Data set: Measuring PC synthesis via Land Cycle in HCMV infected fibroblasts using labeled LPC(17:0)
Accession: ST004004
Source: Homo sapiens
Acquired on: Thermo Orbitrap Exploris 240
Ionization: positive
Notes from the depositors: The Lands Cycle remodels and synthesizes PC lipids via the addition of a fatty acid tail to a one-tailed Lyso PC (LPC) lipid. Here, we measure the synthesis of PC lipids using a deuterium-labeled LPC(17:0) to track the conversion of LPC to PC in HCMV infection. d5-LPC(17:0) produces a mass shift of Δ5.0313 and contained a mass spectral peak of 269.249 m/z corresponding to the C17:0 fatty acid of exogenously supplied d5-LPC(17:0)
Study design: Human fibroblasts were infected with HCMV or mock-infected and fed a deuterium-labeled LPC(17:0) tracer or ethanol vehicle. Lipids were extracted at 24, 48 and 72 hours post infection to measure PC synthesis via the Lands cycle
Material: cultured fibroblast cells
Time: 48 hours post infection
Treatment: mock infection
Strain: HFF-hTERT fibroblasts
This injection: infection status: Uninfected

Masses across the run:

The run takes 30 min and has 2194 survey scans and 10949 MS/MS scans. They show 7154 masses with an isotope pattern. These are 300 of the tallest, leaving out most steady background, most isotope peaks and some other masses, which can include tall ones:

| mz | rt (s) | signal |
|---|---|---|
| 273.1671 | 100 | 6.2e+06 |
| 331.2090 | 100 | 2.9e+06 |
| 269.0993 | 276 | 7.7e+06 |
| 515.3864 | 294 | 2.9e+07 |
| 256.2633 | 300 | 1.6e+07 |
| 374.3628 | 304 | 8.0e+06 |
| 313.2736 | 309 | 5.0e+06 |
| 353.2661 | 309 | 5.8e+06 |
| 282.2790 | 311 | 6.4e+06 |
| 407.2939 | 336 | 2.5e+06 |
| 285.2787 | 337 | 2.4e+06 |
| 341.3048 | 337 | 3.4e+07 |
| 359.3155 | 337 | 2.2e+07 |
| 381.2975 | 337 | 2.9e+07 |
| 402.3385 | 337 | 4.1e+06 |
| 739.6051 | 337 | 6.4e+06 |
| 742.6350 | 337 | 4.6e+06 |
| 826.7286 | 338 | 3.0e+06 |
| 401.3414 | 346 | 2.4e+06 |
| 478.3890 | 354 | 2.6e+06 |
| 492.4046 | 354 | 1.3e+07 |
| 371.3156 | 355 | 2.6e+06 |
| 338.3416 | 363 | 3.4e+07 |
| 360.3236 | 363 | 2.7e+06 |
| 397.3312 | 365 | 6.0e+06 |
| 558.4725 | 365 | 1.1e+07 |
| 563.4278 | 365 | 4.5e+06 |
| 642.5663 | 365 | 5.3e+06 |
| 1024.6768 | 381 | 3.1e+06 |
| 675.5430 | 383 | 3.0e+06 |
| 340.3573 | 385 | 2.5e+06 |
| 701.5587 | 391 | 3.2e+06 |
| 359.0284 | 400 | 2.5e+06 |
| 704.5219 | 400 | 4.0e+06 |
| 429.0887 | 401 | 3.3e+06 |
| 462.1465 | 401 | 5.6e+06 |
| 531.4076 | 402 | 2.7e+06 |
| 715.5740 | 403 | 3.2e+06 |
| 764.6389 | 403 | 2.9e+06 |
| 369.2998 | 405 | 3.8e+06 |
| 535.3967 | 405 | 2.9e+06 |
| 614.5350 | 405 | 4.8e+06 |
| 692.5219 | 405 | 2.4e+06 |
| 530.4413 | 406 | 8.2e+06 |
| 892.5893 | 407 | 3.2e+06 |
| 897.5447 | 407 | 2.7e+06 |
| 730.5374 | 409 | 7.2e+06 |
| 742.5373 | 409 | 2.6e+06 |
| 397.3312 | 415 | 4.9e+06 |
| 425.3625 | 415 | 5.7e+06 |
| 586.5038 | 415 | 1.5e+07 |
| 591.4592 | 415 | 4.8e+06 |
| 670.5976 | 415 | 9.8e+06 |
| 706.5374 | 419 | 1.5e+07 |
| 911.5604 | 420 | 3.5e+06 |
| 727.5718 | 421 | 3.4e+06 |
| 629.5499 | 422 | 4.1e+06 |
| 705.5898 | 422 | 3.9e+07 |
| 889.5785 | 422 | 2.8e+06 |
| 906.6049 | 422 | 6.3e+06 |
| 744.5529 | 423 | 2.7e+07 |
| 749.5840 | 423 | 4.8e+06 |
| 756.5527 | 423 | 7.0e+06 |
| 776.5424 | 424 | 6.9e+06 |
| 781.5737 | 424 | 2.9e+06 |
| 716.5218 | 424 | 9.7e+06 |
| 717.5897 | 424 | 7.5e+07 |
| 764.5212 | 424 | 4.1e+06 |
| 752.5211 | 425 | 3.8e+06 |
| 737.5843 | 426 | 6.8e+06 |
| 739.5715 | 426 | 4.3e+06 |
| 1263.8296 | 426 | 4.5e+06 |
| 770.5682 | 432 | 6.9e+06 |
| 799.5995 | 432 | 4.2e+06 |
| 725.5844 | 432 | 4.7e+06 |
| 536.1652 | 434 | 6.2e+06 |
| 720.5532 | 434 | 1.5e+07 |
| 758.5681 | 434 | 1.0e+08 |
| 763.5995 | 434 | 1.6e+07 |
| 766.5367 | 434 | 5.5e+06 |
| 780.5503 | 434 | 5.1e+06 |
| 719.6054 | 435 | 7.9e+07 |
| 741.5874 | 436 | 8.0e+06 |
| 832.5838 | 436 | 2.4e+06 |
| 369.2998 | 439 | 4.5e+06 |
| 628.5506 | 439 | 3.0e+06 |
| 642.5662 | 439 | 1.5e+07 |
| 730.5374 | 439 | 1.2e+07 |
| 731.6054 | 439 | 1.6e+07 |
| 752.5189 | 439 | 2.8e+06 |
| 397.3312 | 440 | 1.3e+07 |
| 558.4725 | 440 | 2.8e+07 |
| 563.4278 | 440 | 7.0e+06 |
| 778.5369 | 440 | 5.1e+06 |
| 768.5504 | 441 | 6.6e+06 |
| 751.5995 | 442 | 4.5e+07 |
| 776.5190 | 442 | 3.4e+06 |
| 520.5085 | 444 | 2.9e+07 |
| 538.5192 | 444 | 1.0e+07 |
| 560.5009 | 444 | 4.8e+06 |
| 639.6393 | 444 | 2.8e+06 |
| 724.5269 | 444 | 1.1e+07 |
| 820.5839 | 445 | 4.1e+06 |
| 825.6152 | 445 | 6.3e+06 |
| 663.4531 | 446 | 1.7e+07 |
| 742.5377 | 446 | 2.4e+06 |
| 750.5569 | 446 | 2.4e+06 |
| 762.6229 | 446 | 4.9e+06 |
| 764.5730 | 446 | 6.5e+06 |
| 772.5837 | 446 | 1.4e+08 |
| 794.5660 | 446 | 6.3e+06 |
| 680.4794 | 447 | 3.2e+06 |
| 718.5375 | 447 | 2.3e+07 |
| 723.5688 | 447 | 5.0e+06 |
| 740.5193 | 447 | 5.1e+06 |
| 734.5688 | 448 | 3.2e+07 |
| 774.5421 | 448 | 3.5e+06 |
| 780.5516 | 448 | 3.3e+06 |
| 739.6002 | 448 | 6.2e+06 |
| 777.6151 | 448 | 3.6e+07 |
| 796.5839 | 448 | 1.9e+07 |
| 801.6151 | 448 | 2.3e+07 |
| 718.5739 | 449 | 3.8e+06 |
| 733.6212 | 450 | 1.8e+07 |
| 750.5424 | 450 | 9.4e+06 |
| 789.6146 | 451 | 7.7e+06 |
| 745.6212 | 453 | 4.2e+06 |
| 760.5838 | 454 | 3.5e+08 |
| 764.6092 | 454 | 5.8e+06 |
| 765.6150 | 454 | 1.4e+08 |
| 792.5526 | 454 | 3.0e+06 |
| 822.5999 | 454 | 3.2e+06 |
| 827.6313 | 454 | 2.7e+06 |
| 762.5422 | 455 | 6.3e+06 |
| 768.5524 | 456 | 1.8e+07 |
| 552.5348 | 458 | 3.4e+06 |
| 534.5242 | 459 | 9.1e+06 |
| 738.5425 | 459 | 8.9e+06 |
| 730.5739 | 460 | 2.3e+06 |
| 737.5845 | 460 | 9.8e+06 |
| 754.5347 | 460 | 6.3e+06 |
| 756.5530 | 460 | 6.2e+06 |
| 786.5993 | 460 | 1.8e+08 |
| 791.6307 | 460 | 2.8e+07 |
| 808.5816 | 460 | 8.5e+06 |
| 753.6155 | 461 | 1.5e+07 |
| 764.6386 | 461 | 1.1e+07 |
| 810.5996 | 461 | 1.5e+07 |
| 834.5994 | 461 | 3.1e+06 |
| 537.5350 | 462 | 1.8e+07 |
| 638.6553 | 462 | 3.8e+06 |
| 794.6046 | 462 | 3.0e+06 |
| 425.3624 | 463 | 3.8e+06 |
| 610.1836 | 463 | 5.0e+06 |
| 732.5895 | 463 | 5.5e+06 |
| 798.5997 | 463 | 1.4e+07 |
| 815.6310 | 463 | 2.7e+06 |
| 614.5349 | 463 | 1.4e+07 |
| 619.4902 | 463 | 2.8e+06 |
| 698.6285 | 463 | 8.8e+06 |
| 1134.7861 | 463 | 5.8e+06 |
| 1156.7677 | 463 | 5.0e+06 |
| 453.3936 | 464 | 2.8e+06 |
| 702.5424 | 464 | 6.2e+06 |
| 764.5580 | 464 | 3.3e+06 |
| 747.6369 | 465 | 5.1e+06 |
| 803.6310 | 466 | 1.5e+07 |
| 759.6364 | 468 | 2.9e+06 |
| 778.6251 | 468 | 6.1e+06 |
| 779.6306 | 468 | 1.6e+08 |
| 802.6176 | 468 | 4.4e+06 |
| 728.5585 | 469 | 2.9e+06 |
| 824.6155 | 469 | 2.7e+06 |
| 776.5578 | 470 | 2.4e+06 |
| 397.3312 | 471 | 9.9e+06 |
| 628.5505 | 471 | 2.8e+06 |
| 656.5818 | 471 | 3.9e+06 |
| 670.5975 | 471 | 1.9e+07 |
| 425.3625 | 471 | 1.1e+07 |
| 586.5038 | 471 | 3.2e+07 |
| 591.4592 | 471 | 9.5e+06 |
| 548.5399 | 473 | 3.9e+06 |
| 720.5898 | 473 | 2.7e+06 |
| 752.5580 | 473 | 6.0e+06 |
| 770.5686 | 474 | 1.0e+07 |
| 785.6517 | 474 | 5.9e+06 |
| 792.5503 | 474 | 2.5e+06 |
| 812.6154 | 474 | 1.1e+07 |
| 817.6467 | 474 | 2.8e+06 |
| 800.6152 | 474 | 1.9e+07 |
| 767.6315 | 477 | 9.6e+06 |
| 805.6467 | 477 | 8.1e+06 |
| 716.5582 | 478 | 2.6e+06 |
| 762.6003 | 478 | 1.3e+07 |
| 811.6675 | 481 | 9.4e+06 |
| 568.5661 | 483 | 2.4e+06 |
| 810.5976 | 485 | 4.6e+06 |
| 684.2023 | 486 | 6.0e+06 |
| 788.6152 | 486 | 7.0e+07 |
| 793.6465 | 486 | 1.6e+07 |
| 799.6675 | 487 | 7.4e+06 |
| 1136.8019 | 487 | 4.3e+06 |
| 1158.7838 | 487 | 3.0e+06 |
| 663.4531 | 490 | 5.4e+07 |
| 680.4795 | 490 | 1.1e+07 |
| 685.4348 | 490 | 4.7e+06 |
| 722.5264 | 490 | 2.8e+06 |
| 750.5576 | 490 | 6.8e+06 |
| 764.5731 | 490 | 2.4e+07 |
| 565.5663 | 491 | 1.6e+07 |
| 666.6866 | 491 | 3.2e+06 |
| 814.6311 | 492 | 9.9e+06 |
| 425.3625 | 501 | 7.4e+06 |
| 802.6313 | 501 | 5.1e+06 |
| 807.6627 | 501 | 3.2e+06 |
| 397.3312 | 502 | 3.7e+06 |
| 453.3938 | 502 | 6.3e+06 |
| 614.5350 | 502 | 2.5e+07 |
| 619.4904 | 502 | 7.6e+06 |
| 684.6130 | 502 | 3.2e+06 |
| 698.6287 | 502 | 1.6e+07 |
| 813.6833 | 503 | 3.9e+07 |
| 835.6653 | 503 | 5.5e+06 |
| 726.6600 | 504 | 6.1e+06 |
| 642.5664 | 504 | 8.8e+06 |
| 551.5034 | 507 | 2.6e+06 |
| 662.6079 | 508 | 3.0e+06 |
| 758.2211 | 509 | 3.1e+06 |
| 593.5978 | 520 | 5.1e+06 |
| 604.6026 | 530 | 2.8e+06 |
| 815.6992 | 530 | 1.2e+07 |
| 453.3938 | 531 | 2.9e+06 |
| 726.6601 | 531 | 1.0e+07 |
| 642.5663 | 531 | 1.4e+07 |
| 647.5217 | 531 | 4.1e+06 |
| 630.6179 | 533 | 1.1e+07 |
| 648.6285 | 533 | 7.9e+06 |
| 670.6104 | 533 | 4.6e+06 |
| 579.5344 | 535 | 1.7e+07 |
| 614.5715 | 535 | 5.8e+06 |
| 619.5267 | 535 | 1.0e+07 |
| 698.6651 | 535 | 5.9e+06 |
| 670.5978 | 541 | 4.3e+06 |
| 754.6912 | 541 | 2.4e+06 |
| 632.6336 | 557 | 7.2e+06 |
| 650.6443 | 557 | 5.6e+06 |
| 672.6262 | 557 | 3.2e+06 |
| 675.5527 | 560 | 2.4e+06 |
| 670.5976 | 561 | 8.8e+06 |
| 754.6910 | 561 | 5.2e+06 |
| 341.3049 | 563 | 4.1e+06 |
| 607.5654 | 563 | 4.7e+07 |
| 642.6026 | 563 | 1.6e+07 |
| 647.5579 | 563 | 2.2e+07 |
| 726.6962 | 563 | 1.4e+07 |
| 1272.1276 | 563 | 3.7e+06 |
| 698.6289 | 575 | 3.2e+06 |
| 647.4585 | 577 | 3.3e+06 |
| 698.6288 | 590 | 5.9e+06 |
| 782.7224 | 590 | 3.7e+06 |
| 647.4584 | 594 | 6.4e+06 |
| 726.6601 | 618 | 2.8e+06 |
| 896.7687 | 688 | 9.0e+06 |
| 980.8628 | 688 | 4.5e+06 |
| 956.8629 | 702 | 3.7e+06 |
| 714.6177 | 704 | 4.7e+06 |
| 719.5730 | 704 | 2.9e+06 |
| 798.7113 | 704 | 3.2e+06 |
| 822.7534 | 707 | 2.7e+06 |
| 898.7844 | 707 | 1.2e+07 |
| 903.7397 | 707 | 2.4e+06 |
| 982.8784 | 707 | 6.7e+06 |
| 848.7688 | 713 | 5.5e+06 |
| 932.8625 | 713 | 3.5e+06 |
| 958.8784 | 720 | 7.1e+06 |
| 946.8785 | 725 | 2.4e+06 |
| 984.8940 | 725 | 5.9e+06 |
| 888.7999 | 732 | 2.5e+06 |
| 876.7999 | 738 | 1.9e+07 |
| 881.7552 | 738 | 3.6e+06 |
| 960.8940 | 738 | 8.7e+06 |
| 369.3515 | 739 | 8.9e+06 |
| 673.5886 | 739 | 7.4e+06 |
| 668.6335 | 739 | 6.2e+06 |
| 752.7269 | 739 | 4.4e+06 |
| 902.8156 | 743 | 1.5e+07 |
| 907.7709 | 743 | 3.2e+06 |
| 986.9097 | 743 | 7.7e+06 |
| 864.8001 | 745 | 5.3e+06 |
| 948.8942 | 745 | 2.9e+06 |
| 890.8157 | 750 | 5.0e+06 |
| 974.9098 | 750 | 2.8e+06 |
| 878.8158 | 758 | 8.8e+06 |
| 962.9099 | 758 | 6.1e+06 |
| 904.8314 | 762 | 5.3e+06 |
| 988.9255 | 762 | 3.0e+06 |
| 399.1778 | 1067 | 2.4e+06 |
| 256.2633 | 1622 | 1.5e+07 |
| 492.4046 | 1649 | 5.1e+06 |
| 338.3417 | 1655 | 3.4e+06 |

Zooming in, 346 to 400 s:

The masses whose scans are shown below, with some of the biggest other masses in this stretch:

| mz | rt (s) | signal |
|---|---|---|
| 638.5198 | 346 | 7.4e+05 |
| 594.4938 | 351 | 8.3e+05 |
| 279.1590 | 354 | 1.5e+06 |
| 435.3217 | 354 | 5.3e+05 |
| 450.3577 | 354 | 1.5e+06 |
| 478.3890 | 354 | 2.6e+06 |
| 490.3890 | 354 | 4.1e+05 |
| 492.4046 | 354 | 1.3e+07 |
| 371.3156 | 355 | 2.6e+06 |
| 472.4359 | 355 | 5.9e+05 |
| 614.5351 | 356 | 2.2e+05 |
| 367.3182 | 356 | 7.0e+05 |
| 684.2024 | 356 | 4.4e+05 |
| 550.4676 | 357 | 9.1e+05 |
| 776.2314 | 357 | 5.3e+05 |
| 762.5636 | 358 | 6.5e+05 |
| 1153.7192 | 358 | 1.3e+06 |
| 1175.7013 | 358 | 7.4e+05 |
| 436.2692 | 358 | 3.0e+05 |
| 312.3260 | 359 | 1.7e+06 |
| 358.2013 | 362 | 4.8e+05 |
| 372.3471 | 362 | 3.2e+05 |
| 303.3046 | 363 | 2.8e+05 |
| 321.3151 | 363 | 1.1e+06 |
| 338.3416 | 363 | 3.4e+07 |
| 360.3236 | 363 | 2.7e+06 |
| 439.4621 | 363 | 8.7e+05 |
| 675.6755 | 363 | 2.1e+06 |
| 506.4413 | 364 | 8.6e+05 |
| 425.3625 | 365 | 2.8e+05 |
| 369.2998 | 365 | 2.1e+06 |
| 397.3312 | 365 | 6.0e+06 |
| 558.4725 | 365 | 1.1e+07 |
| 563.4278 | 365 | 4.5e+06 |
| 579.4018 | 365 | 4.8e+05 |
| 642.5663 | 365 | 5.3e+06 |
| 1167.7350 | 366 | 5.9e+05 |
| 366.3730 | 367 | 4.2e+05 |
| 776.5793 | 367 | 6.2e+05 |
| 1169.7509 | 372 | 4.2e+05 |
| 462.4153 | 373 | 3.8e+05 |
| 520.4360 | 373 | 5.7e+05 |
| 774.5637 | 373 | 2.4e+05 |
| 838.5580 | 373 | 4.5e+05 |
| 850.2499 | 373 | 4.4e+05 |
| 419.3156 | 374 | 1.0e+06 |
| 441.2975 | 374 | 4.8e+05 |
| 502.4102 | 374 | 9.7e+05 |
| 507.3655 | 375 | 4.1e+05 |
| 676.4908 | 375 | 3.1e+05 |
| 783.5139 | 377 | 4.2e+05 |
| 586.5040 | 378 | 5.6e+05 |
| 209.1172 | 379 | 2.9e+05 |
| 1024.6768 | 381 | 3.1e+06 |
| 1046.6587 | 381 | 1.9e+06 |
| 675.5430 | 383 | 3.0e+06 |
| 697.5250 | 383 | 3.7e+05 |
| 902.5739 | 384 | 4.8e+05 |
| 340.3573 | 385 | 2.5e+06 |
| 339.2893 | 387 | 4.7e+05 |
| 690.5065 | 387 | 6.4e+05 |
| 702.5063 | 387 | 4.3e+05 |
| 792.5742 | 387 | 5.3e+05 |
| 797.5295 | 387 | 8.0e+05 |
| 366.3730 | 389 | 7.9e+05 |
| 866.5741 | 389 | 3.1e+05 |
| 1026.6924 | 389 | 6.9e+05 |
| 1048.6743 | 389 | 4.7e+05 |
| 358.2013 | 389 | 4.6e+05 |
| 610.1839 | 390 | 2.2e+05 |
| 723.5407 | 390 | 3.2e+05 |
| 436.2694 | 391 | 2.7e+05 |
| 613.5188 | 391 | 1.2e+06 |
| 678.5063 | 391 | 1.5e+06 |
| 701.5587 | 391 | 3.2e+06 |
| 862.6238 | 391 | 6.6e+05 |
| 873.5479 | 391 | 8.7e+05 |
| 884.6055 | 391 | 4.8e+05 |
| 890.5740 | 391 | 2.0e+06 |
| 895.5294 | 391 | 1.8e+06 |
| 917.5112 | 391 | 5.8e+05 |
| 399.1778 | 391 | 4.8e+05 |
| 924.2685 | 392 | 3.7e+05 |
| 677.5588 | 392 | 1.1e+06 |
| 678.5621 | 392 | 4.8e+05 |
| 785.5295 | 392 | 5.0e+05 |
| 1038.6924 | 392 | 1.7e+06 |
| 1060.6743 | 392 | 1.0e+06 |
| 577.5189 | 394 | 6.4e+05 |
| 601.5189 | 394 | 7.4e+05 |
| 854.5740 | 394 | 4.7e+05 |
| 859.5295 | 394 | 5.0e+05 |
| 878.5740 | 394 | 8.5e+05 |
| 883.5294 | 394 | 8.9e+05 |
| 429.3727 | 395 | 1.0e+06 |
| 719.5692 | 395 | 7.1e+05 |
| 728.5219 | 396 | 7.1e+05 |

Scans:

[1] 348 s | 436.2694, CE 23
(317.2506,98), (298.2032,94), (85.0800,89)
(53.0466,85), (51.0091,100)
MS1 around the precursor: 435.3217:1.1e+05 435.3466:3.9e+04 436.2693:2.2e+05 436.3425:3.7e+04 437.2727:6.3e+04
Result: Tentative composition C24H38NO6+. This ion alone may not settle the call.

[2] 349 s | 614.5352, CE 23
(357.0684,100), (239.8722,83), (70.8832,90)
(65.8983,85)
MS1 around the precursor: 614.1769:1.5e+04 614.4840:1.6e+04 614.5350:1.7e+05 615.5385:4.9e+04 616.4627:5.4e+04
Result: Tentative composition C36H72NO6+. A better scan would help confirm this. Much of the strong signal is not assigned to this ion.

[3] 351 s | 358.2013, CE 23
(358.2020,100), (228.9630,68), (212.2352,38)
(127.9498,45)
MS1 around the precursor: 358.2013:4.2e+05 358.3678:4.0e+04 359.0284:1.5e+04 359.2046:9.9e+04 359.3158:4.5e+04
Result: Tentative composition C21H28NO4+. A better scan would help confirm this.

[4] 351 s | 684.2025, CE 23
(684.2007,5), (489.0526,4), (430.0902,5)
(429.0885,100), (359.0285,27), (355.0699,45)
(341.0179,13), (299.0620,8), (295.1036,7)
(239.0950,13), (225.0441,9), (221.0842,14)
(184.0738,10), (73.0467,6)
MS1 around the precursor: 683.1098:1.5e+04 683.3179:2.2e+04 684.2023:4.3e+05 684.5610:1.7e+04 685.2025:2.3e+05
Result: Reads as siloxane background ion.

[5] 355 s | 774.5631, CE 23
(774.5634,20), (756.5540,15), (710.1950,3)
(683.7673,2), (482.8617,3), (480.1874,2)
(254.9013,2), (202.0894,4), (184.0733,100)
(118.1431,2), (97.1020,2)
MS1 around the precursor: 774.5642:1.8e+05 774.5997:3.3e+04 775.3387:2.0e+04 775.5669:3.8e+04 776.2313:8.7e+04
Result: Probably PC 34:2;O, C42H80NO9P, as [M+H]+.
Peak assignments:
774.5634 C42H81NO9P+ precursor
756.5540 C42H79NO8P+ (H2O lost)
184.0733 C5H15NO4P+

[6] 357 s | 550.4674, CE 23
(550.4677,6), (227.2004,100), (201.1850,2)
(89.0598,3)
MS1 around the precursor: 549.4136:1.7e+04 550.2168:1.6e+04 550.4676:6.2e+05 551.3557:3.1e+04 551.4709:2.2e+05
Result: Ion C30H64NO7+; neutral C30H60O7, RDBE 1; structure open.
Peak assignments:
550.4677 C30H64NO7+ precursor
227.2004 C14H27O2+

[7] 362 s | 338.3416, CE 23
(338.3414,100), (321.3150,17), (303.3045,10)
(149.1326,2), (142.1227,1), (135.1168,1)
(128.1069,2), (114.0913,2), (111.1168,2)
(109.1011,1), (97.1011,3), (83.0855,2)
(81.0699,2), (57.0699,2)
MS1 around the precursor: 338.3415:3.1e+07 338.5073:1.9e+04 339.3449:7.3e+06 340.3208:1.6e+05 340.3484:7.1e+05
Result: Ion formula C22H44NO+; adduct and structure open. Likely class: Fatty Acyls.
Peak assignments:
338.3414 C22H44NO+ precursor
321.3150 C22H41O+ (NH3 lost)
303.3045 C22H39+ (H2O + NH3 lost)
149.1326 C11H17+
142.1227 C8H16NO+
135.1168 C10H15+
128.1069 C7H14NO+
114.0913 C6H12NO+
111.1168 C8H15+
109.1011 C8H13+
97.1011 C7H13+
83.0855 C6H11+
81.0699 C6H9+
57.0699 C4H9+

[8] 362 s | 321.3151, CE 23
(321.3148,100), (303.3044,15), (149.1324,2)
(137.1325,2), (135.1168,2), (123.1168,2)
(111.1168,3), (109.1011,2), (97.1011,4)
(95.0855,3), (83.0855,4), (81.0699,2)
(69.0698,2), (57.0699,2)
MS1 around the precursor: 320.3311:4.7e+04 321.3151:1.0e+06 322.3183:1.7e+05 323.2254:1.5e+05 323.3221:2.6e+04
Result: Appears at about the same time as scan 7, and together they fit one molecule, C22H43NO, as [M+H]+ there and [M+H-NH3]+ here. So this ion is probably C22H41O+.
Peak assignments:
321.3148 C22H41O+ precursor
303.3044 C22H39+ (H2O lost)
149.1324 C11H17+
137.1325 C10H17+
135.1168 C10H15+
123.1168 C9H15+
111.1168 C8H15+
109.1011 C8H13+
97.1011 C7H13+
95.0855 C7H11+
83.0855 C6H11+
81.0699 C6H9+
69.0698 C5H9+
57.0699 C4H9+

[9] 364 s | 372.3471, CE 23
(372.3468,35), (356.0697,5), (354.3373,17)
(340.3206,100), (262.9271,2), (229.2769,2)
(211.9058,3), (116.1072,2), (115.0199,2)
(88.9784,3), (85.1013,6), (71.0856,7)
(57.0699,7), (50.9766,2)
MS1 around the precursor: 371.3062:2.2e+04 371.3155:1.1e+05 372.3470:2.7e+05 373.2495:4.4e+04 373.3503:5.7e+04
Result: C22H46NO3+; most likely C22H45NO3 as [M+H]+. No structure assigned.
Peak assignments:
372.3468 C22H46NO3+ precursor
354.3373 C22H44NO2+ (H2O lost)
340.3206 C21H42NO2+ (CH4O lost)
85.1013 C6H13+
71.0856 C5H11+
57.0699 C4H9+

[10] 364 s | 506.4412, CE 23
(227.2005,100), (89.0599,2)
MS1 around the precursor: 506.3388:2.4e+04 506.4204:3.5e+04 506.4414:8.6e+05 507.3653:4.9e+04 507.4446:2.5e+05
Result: Tentative composition C28H60NO6+.
Peak assignments:
227.2005 C14H27O2+

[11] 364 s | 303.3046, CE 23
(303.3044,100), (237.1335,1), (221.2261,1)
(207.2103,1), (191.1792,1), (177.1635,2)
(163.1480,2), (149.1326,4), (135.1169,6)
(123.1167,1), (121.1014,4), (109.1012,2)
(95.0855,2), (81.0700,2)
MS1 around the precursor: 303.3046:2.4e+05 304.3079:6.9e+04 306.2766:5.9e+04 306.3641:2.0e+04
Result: Appears at about the same time as scan 7, whose fragments include this mass, so it may be a piece broken off in the ion source. Without that clue: Ion formula C22H39+; adduct and structure open. May be an in-source fragment.
Peak assignments:
303.3044 C22H39+ precursor
221.2261 C16H29+ (C6H10 lost)
207.2103 C15H27+ (C7H12 lost)
191.1792 C14H23+
177.1635 C13H21+
163.1480 C12H19+
149.1326 C11H17+
135.1169 C10H15+
123.1167 C9H15+
121.1014 C9H13+
109.1012 C8H13+
95.0855 C7H11+
81.0700 C6H9+

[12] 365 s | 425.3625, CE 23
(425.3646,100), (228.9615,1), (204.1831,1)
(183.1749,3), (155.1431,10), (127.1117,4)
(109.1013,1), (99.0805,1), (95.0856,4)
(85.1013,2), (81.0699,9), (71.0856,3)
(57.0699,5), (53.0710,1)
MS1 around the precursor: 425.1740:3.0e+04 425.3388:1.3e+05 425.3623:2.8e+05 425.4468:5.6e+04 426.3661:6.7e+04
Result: Ion formula C26H49O4+; adduct and structure open.
Peak assignments:
425.3646 C26H49O4+ precursor
183.1749 C12H23O+
155.1431 C10H19O+
127.1117 C8H15O+
109.1013 C8H13+
99.0805 C6H11O+
95.0856 C7H11+
85.1013 C6H13+
81.0699 C6H9+
71.0856 C5H11+
57.0699 C4H9+

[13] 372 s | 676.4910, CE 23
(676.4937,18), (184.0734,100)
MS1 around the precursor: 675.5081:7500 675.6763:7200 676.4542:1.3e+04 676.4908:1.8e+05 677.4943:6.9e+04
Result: [M+H]+ of PC 28:1, C36H70NO8P (rule-based lipid annotation).
Peak assignments:
676.4937 C36H71NO8P+ precursor
184.0734 C5H15NO4P+

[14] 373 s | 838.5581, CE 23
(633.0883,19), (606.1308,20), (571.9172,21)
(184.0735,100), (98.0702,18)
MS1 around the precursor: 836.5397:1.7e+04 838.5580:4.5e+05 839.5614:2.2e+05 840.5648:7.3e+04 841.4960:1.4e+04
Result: Ion formula C46H81NO10P+; adduct and structure open. Likely class: Glycerophospholipids.
Peak assignments:
184.0735 C5H15NO4P+
Possible structures for C46H81NO10P [M]+ (probability):
7% CCCCCc1oc(CCCCCCCCC(=O)OCC(COP(=O)(O)OCC[N+](C)(C)C)OC(=O)CCCCCCCCc2oc(CCC)c(C)c2C)c(C)c1C
93% none of these

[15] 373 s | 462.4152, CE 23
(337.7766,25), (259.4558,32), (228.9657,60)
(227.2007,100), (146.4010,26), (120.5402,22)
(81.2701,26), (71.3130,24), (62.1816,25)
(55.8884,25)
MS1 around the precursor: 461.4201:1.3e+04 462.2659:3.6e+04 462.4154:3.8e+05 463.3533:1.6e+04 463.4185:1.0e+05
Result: Tentative composition C26H56NO5+. Much of the strong signal is not assigned to this ion.

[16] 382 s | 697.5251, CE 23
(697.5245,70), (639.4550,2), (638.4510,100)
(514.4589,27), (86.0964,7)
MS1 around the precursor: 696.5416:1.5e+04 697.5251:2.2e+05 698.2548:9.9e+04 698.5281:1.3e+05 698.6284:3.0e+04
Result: [M+Na]+ of SM 32:1;O2, C37H75N2O6P.
Peak assignments:
697.5245 C37H75N2NaO6P+ precursor
638.4510 C34H66NNaO6P+ (C3H9N lost)
514.4589 C32H61NNaO2+
86.0964 C5H12N+

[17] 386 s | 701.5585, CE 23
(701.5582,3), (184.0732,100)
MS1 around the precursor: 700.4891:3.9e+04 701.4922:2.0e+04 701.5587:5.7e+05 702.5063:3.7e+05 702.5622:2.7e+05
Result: [M+H]+ of SM 34:2;O2, C39H77N2O6P.
Peak assignments:
701.5582 C39H78N2O6P+ precursor
184.0732 C5H15NO4P+

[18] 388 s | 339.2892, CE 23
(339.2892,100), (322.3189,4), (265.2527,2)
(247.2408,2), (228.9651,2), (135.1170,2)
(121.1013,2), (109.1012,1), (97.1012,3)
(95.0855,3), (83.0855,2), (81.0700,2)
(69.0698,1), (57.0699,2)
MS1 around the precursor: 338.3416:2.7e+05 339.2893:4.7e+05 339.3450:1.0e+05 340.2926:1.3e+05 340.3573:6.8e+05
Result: Ion formula C21H39O3+; adduct and structure open.
Peak assignments:
339.2892 C21H39O3+ precursor
265.2527 C18H33O+ (C3H6O2 lost)
135.1170 C10H15+
121.1013 C9H13+
109.1012 C8H13+
97.1012 C7H13+
95.0855 C7H11+
83.0855 C6H11+
81.0700 C6H9+
69.0698 C5H9+
57.0699 C4H9+

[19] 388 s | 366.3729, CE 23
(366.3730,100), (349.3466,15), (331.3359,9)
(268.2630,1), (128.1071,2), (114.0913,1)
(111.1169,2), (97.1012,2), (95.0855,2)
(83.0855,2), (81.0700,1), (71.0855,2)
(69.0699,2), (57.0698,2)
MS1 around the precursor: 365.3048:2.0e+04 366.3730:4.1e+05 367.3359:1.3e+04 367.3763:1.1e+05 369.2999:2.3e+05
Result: A weak lead: FA 24:1 amide, C24H47NO, [M+H]+.
Peak assignments:
366.3730 C24H48NO+ precursor
349.3466 C24H45O+ (NH3 lost)
331.3359 C24H43+ (H2O + NH3 lost)
268.2630 C17H34NO+ (C7H14 lost)
128.1071 C7H14NO+
114.0913 C6H12NO+
111.1169 C8H15+
97.1012 C7H13+
95.0855 C7H11+
83.0855 C6H11+
81.0700 C6H9+
71.0855 C5H11+
69.0699 C5H9+
57.0698 C4H9+

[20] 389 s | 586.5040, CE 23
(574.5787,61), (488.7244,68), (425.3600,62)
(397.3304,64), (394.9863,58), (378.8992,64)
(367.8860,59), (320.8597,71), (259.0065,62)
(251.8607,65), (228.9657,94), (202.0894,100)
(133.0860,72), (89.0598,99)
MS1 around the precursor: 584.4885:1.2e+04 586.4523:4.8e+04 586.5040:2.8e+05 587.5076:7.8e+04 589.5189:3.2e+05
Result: Tentative composition C34H68NO6+. Much of the strong signal is not assigned to this ion.

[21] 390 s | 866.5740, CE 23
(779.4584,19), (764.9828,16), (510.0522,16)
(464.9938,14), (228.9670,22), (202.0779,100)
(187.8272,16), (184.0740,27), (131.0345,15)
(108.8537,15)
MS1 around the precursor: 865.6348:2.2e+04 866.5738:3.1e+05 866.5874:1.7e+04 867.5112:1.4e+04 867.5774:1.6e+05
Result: Tentative composition C44H85NO13P+. This ion alone may not settle the call.
Peak assignments:
184.0740 C5H15NO4P+
131.0345 C5H7O4+

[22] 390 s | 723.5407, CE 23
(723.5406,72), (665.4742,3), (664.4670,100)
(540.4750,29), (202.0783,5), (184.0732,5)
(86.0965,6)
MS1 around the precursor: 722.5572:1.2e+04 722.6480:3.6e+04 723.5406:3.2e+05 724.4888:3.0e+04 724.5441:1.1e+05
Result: Appears at about the same time as scan 17, and the two masses fit one molecule, C39H77N2O6P, as [M+H]+ there and [M+Na]+ here. A weak lead: SM 34:2;O2, C39H77N2O6P, [M+Na]+.
Peak assignments:
723.5406 C39H77N2NaO6P+ precursor
664.4670 C36H68NNaO6P+ (C3H9N lost)
540.4750 C34H63NNaO2+
86.0965 C5H12N+

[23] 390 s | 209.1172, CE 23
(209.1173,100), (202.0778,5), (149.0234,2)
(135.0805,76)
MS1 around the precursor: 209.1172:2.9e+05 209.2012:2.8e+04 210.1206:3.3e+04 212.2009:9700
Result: C12H17O3+; most likely C12H16O3 as [M+H]+. No structure assigned.
Peak assignments:
209.1173 C12H17O3+ precursor
135.0805 C9H11O+ (C3H6O2 lost)

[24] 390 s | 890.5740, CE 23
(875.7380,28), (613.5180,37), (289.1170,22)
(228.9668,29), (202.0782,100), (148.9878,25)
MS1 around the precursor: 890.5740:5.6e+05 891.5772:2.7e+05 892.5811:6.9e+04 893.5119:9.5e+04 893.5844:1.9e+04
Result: Tentative composition C46H85NO13P+. This ion alone may not settle the call.
Peak assignments:
613.5180 C40H69O4+

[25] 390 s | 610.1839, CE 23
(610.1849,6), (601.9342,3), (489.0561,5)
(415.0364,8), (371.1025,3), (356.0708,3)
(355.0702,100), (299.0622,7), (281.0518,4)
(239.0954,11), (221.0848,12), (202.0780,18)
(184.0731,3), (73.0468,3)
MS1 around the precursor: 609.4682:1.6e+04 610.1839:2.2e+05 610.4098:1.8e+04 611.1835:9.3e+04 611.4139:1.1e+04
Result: Reads as siloxane background ion.

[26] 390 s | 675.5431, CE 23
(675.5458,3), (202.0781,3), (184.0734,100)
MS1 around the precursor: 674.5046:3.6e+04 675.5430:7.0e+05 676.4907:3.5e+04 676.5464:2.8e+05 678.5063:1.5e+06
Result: Appears at about the same time as scan 16, and together they fit one molecule, C37H75N2O6P, as [M+Na]+ there and [M+H]+ here. The ion is then C37H76N2O6P+.
Peak assignments:
675.5458 C37H76N2O6P+ precursor
184.0734 C5H15NO4P+

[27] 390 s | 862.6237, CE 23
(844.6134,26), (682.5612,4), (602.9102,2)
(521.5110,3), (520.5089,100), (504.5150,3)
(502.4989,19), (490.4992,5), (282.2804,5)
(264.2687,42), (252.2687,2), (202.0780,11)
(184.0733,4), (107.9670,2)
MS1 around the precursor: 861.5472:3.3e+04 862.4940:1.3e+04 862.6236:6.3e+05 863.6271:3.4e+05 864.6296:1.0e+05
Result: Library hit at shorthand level: Hex2Cer 18:1;O2/16:0 | C46H87NO13 | [M+H]+. Class: dihexosylceramide.
Peak assignments:
682.5612 C40H76NO7+
520.5089 C34H66NO2+
504.5150 C34H66NO+
502.4989 C34H64NO+
490.4992 C33H64NO+
264.2687 C18H34N+
252.2687 C17H34N+

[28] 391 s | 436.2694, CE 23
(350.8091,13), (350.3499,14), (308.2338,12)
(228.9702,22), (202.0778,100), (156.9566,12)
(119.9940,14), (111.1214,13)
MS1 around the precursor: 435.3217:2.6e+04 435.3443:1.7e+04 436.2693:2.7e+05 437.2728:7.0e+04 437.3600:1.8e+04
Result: Candidate ion formulas, none certain: C24H38NO6+ 0.28. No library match.

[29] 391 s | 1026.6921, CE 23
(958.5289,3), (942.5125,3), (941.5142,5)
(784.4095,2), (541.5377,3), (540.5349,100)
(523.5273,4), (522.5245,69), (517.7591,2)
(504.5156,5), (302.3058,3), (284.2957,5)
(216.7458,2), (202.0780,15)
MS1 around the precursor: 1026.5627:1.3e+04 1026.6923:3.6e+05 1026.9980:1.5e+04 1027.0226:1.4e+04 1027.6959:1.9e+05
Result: Ion formula C52H100NO18+; adduct and structure open. Much of the strong signal is not assigned to this ion.

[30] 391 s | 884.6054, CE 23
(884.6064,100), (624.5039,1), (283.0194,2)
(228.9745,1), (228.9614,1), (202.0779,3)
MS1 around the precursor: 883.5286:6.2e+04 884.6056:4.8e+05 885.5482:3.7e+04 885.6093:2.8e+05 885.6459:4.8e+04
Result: Elutes with scan 27, and the two masses fit one molecule, C46H87NO13, as [M+H]+ there and [M+Na]+ here. A weak lead: Hex2Cer 34:1;O2, C46H87NO13, [M+Na]+. This ion alone may not settle the call.
Peak assignments:
884.6064 C46H87NNaO13+ precursor
624.5039 C33H70NO9+
202.0779 C16H10+•

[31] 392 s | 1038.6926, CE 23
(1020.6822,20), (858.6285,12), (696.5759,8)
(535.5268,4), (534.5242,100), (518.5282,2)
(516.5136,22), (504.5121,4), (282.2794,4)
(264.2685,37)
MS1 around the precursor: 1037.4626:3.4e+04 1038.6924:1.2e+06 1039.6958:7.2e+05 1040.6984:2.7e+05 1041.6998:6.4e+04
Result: Ion formula C53H100NO18+; adduct and structure open. Much of the strong signal is not assigned to this ion.

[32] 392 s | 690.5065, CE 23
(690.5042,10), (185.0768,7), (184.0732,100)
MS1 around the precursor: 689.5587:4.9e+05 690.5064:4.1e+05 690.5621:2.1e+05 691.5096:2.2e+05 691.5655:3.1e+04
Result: C37H73NO8P+; most likely C37H72NO8P as [M+H]+. No structure assigned. Likely class: Glycerophospholipids.
Peak assignments:
690.5042 C37H73NO8P+ precursor
184.0732 C5H15NO4P+

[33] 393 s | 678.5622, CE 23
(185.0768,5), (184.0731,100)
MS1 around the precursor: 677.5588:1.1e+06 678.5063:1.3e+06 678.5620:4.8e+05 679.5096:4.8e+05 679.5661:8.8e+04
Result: Probably SM 32:0;O2, C37H77N2O6P, as [M+H]+. The selected precursor is its M+1 isotope peak. The spectrum may be mixed.

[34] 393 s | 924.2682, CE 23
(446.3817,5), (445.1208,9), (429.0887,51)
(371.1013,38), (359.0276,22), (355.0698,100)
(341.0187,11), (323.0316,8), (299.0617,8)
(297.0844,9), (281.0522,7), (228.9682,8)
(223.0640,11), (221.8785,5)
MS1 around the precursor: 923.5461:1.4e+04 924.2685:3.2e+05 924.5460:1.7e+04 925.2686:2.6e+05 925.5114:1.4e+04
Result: Reads as siloxane background ion.

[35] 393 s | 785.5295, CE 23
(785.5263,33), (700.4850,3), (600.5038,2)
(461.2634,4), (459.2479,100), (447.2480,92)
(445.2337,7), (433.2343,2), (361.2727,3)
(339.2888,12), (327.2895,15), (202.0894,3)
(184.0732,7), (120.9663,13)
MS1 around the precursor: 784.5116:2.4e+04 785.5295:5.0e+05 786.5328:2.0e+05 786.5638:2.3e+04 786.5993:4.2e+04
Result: Tentative composition C41H79NaO10P+.
Peak assignments:
785.5263 C41H79NaO10P+ precursor
461.2634 C21H43NaO7P+
459.2479 C21H41NaO7P+
447.2480 C20H41NaO7P+
339.2888 C21H39O3+
327.2895 C20H39O3+

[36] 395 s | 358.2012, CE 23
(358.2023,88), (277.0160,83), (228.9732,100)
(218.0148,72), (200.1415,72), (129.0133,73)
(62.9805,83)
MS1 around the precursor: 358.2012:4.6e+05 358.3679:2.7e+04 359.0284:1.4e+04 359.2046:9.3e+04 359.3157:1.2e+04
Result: Tentative composition C21H28NO4+. A better scan would help confirm this.

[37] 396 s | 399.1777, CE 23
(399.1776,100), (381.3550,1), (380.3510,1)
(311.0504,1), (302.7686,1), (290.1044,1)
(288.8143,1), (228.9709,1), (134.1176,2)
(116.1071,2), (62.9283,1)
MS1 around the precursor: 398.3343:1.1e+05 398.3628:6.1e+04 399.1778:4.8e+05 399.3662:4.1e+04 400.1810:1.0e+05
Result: No confident formula. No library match.

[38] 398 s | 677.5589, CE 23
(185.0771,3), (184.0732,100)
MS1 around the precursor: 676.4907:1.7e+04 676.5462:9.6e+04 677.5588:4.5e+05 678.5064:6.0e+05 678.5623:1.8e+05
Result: Probably SM 32:0;O2, C37H77N2O6P, as [M+H]+.
Peak assignments:
184.0732 C5H15NO4P+

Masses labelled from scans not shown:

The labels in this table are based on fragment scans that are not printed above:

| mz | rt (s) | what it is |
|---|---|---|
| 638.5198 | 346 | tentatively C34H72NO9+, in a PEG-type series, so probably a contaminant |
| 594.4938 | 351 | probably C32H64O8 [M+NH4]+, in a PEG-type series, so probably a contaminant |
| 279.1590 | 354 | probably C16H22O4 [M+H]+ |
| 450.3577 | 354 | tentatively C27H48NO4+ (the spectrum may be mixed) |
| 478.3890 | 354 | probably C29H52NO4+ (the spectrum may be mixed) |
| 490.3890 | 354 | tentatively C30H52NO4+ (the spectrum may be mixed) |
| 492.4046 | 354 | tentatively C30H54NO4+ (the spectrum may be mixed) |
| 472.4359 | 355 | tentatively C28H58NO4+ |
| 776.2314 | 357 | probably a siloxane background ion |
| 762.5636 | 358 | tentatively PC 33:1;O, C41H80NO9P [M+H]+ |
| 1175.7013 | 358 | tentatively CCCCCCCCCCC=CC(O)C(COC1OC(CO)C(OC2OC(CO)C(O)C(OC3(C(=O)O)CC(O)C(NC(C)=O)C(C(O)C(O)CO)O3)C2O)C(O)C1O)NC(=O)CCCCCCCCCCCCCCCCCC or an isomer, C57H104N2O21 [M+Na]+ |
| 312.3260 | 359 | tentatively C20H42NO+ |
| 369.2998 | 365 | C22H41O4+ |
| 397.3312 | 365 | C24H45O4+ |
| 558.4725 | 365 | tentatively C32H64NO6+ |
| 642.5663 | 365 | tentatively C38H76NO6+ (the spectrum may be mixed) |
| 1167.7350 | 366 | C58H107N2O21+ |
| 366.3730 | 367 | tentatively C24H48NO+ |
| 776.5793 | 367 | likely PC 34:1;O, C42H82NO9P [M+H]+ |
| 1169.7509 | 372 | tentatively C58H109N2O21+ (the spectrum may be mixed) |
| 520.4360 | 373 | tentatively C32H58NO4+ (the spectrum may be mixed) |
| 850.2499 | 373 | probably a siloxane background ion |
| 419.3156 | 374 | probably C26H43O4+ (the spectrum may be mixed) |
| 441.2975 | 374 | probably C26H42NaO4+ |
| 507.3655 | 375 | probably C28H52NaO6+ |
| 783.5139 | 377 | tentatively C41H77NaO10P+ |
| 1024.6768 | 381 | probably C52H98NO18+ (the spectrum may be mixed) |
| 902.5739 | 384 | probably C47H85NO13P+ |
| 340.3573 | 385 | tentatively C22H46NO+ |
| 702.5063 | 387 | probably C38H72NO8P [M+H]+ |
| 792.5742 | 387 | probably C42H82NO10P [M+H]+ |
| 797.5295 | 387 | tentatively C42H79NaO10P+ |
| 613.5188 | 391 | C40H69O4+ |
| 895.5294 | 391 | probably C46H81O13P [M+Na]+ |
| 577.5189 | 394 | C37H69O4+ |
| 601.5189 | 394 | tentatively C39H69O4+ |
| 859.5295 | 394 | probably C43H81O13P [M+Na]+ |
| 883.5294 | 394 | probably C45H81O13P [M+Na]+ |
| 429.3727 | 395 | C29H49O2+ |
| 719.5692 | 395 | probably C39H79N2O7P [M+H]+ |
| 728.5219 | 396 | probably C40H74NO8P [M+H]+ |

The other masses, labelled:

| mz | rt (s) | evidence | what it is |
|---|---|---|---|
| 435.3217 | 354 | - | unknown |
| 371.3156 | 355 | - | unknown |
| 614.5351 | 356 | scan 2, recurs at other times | tentatively C36H72NO6+ (the spectrum may be mixed) (perhaps background, or a peak's tail) |
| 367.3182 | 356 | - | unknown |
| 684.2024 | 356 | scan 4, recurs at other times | probably a siloxane background ion (perhaps background, or a peak's tail) |
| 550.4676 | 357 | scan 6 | C30H64NO7+, in a PEG-type series, so probably a contaminant |
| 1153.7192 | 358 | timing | probably [M+H]+ of the molecule that gives 1175.7013 (C57H104N2O21) |
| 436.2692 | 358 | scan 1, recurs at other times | tentatively C24H38NO6+ (perhaps background, or a peak's tail) |
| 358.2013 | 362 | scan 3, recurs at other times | tentatively C21H28NO4+ (perhaps background, or a peak's tail) |
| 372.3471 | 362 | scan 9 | probably C22H45NO3 [M+H]+ |
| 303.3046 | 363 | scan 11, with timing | C22H39+, probably an in-source fragment of the molecule that gives 338.3416 (C22H43NO) |
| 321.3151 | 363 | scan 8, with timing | probably [M+H-NH3]+ of the molecule that gives 338.3416 (C22H43NO) |
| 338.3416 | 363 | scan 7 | C22H44NO+, which with 360.3236, 675.6755, 321.3151 and 303.3046 fits [M+H]+ of C22H43NO |
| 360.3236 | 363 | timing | probably [M+Na]+ of the molecule that gives 338.3416 (C22H43NO) |
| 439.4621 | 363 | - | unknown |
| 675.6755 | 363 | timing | probably [2M+H]+ of the molecule that gives 338.3416 (C22H43NO) |
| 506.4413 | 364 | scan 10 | tentatively C28H60NO6+, in a PEG-type series, so probably a contaminant |
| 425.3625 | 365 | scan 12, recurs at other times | C26H49O4+ (perhaps background, or a peak's tail) |
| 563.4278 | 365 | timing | probably [M+Na]+ of the molecule that gives 558.4725 (tentatively C32H60O6) |
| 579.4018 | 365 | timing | probably [M+K]+ of the molecule that gives 558.4725 (tentatively C32H60O6) |
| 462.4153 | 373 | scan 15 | tentatively C26H56NO5+ (the spectrum may be mixed), in a PEG-type series, so probably a contaminant |
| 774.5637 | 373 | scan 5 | likely PC 34:2;O, C42H80NO9P [M+H]+ |
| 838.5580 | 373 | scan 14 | C46H81NO10P+ |
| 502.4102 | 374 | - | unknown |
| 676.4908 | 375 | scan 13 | PC 28:1, C36H70NO8P [M+H]+ |
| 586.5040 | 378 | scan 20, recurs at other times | tentatively C34H68NO6+ (the spectrum may be mixed) (perhaps background, or a peak's tail) |
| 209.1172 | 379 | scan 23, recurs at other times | probably C12H16O3 [M+H]+ (perhaps background, or a peak's tail) |
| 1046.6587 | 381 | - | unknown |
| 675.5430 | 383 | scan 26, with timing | probably [M+H]+ of the molecule that gives 697.5250 (SM 32:1;O2) |
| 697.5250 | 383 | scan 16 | SM 32:1;O2, C37H75N2O6P [M+Na]+ |
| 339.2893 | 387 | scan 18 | C21H39O3+ |
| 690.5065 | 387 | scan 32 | probably C37H72NO8P [M+H]+ |
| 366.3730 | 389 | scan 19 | tentatively FA 24:1 amide, C24H47NO [M+H]+, usually a lab contaminant |
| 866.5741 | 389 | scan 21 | tentatively C44H85NO13P+ |
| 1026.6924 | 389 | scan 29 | probably C52H100NO18+ (the spectrum may be mixed) |
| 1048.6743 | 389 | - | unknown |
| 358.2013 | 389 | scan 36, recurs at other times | tentatively C21H28NO4+ (perhaps background, or a peak's tail) |
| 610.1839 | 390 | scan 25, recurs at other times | probably a siloxane background ion (perhaps background, or a peak's tail) |
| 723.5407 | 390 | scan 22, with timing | probably [M+Na]+ of the molecule that gives 701.5587 (SM 34:2;O2) |
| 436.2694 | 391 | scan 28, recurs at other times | unknown (perhaps background, or a peak's tail) |
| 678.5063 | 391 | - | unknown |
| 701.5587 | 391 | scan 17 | SM 34:2;O2, C39H77N2O6P [M+H]+ |
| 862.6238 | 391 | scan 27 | putatively Hex2Cer 18:1;O2/16:0, C46H87NO13 [M+H]+ |
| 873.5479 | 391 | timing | probably [M+H]+ of the molecule that gives 895.5294 (C46H81O13P) |
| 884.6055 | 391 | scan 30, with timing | probably [M+Na]+ of the molecule that gives 862.6238 (putatively Hex2Cer 18:1;O2/16:0) |
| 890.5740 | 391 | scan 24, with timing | probably [M+NH4]+ of the molecule that gives 895.5294 (C46H81O13P) |
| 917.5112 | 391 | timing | probably [M+2Na-H]+ of the molecule that gives 895.5294 (C46H81O13P) |
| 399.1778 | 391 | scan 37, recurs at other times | unknown (perhaps background, or a peak's tail) |
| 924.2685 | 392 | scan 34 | probably a siloxane background ion |
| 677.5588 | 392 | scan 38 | likely SM 32:0;O2, C37H77N2O6P [M+H]+ |
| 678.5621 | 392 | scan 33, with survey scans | probably an isotope peak of 677.5588 |
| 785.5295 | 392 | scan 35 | tentatively C41H79NaO10P+ |
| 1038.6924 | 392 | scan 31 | probably C53H100NO18+ (the spectrum may be mixed) |
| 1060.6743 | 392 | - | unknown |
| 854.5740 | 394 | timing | probably [M+NH4]+ of the molecule that gives 859.5295 (C43H81O13P) |
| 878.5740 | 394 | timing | probably [M+NH4]+ of the molecule that gives 883.5294 (C45H81O13P) |

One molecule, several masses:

- At 358 s, 2 masses probably come from one molecule, tentatively CCCCCCCCCCC=CC(O)C(COC1OC(CO)C(OC2OC(CO)C(O)C(OC3(C(=O)O)CC(O)C(NC(C)=O)C(C(O)C(O)CO)O3)C2O)C(O)C1O)NC(=O)CCCCCCCCCCCCCCCCCC or an isomer (C57H104N2O21): 1175.7013 [M+Na]+ and 1153.7192 [M+H]+.
- At 363 s, 5 masses probably come from one molecule, C22H43NO: 338.3416 [M+H]+, 360.3236 [M+Na]+, 675.6755 [2M+H]+, 321.3151 [M+H-NH3]+ and 303.3046 fragment.
- At 365 s, 3 masses probably come from one molecule, C32H60O6: 558.4725 [M+NH4]+, 563.4278 [M+Na]+ and 579.4018 [M+K]+.
- At 383 s, 2 masses probably come from one molecule, SM 32:1;O2 (C37H75N2O6P): 697.5250 [M+Na]+ and 675.5430 [M+H]+.
- At 391 s, 2 masses probably come from one molecule, SM 34:2;O2 (C39H77N2O6P): 701.5587 [M+H]+ and 723.5407 [M+Na]+.
- At 391 s, 2 masses probably come from one molecule, putatively Hex2Cer 18:1;O2/16:0 (C46H87NO13): 862.6238 [M+H]+ and 884.6055 [M+Na]+.
- At 391 s, 4 masses probably come from one molecule, C46H81O13P: 895.5294 [M+Na]+, 873.5479 [M+H]+, 890.5740 [M+NH4]+ and 917.5112 [M+2Na-H]+.
- At 394 s, 2 masses probably come from one molecule, C45H81O13P: 883.5294 [M+Na]+ and 878.5740 [M+NH4]+.
- At 394 s, 2 masses probably come from one molecule, C43H81O13P: 859.5295 [M+Na]+ and 854.5740 [M+NH4]+.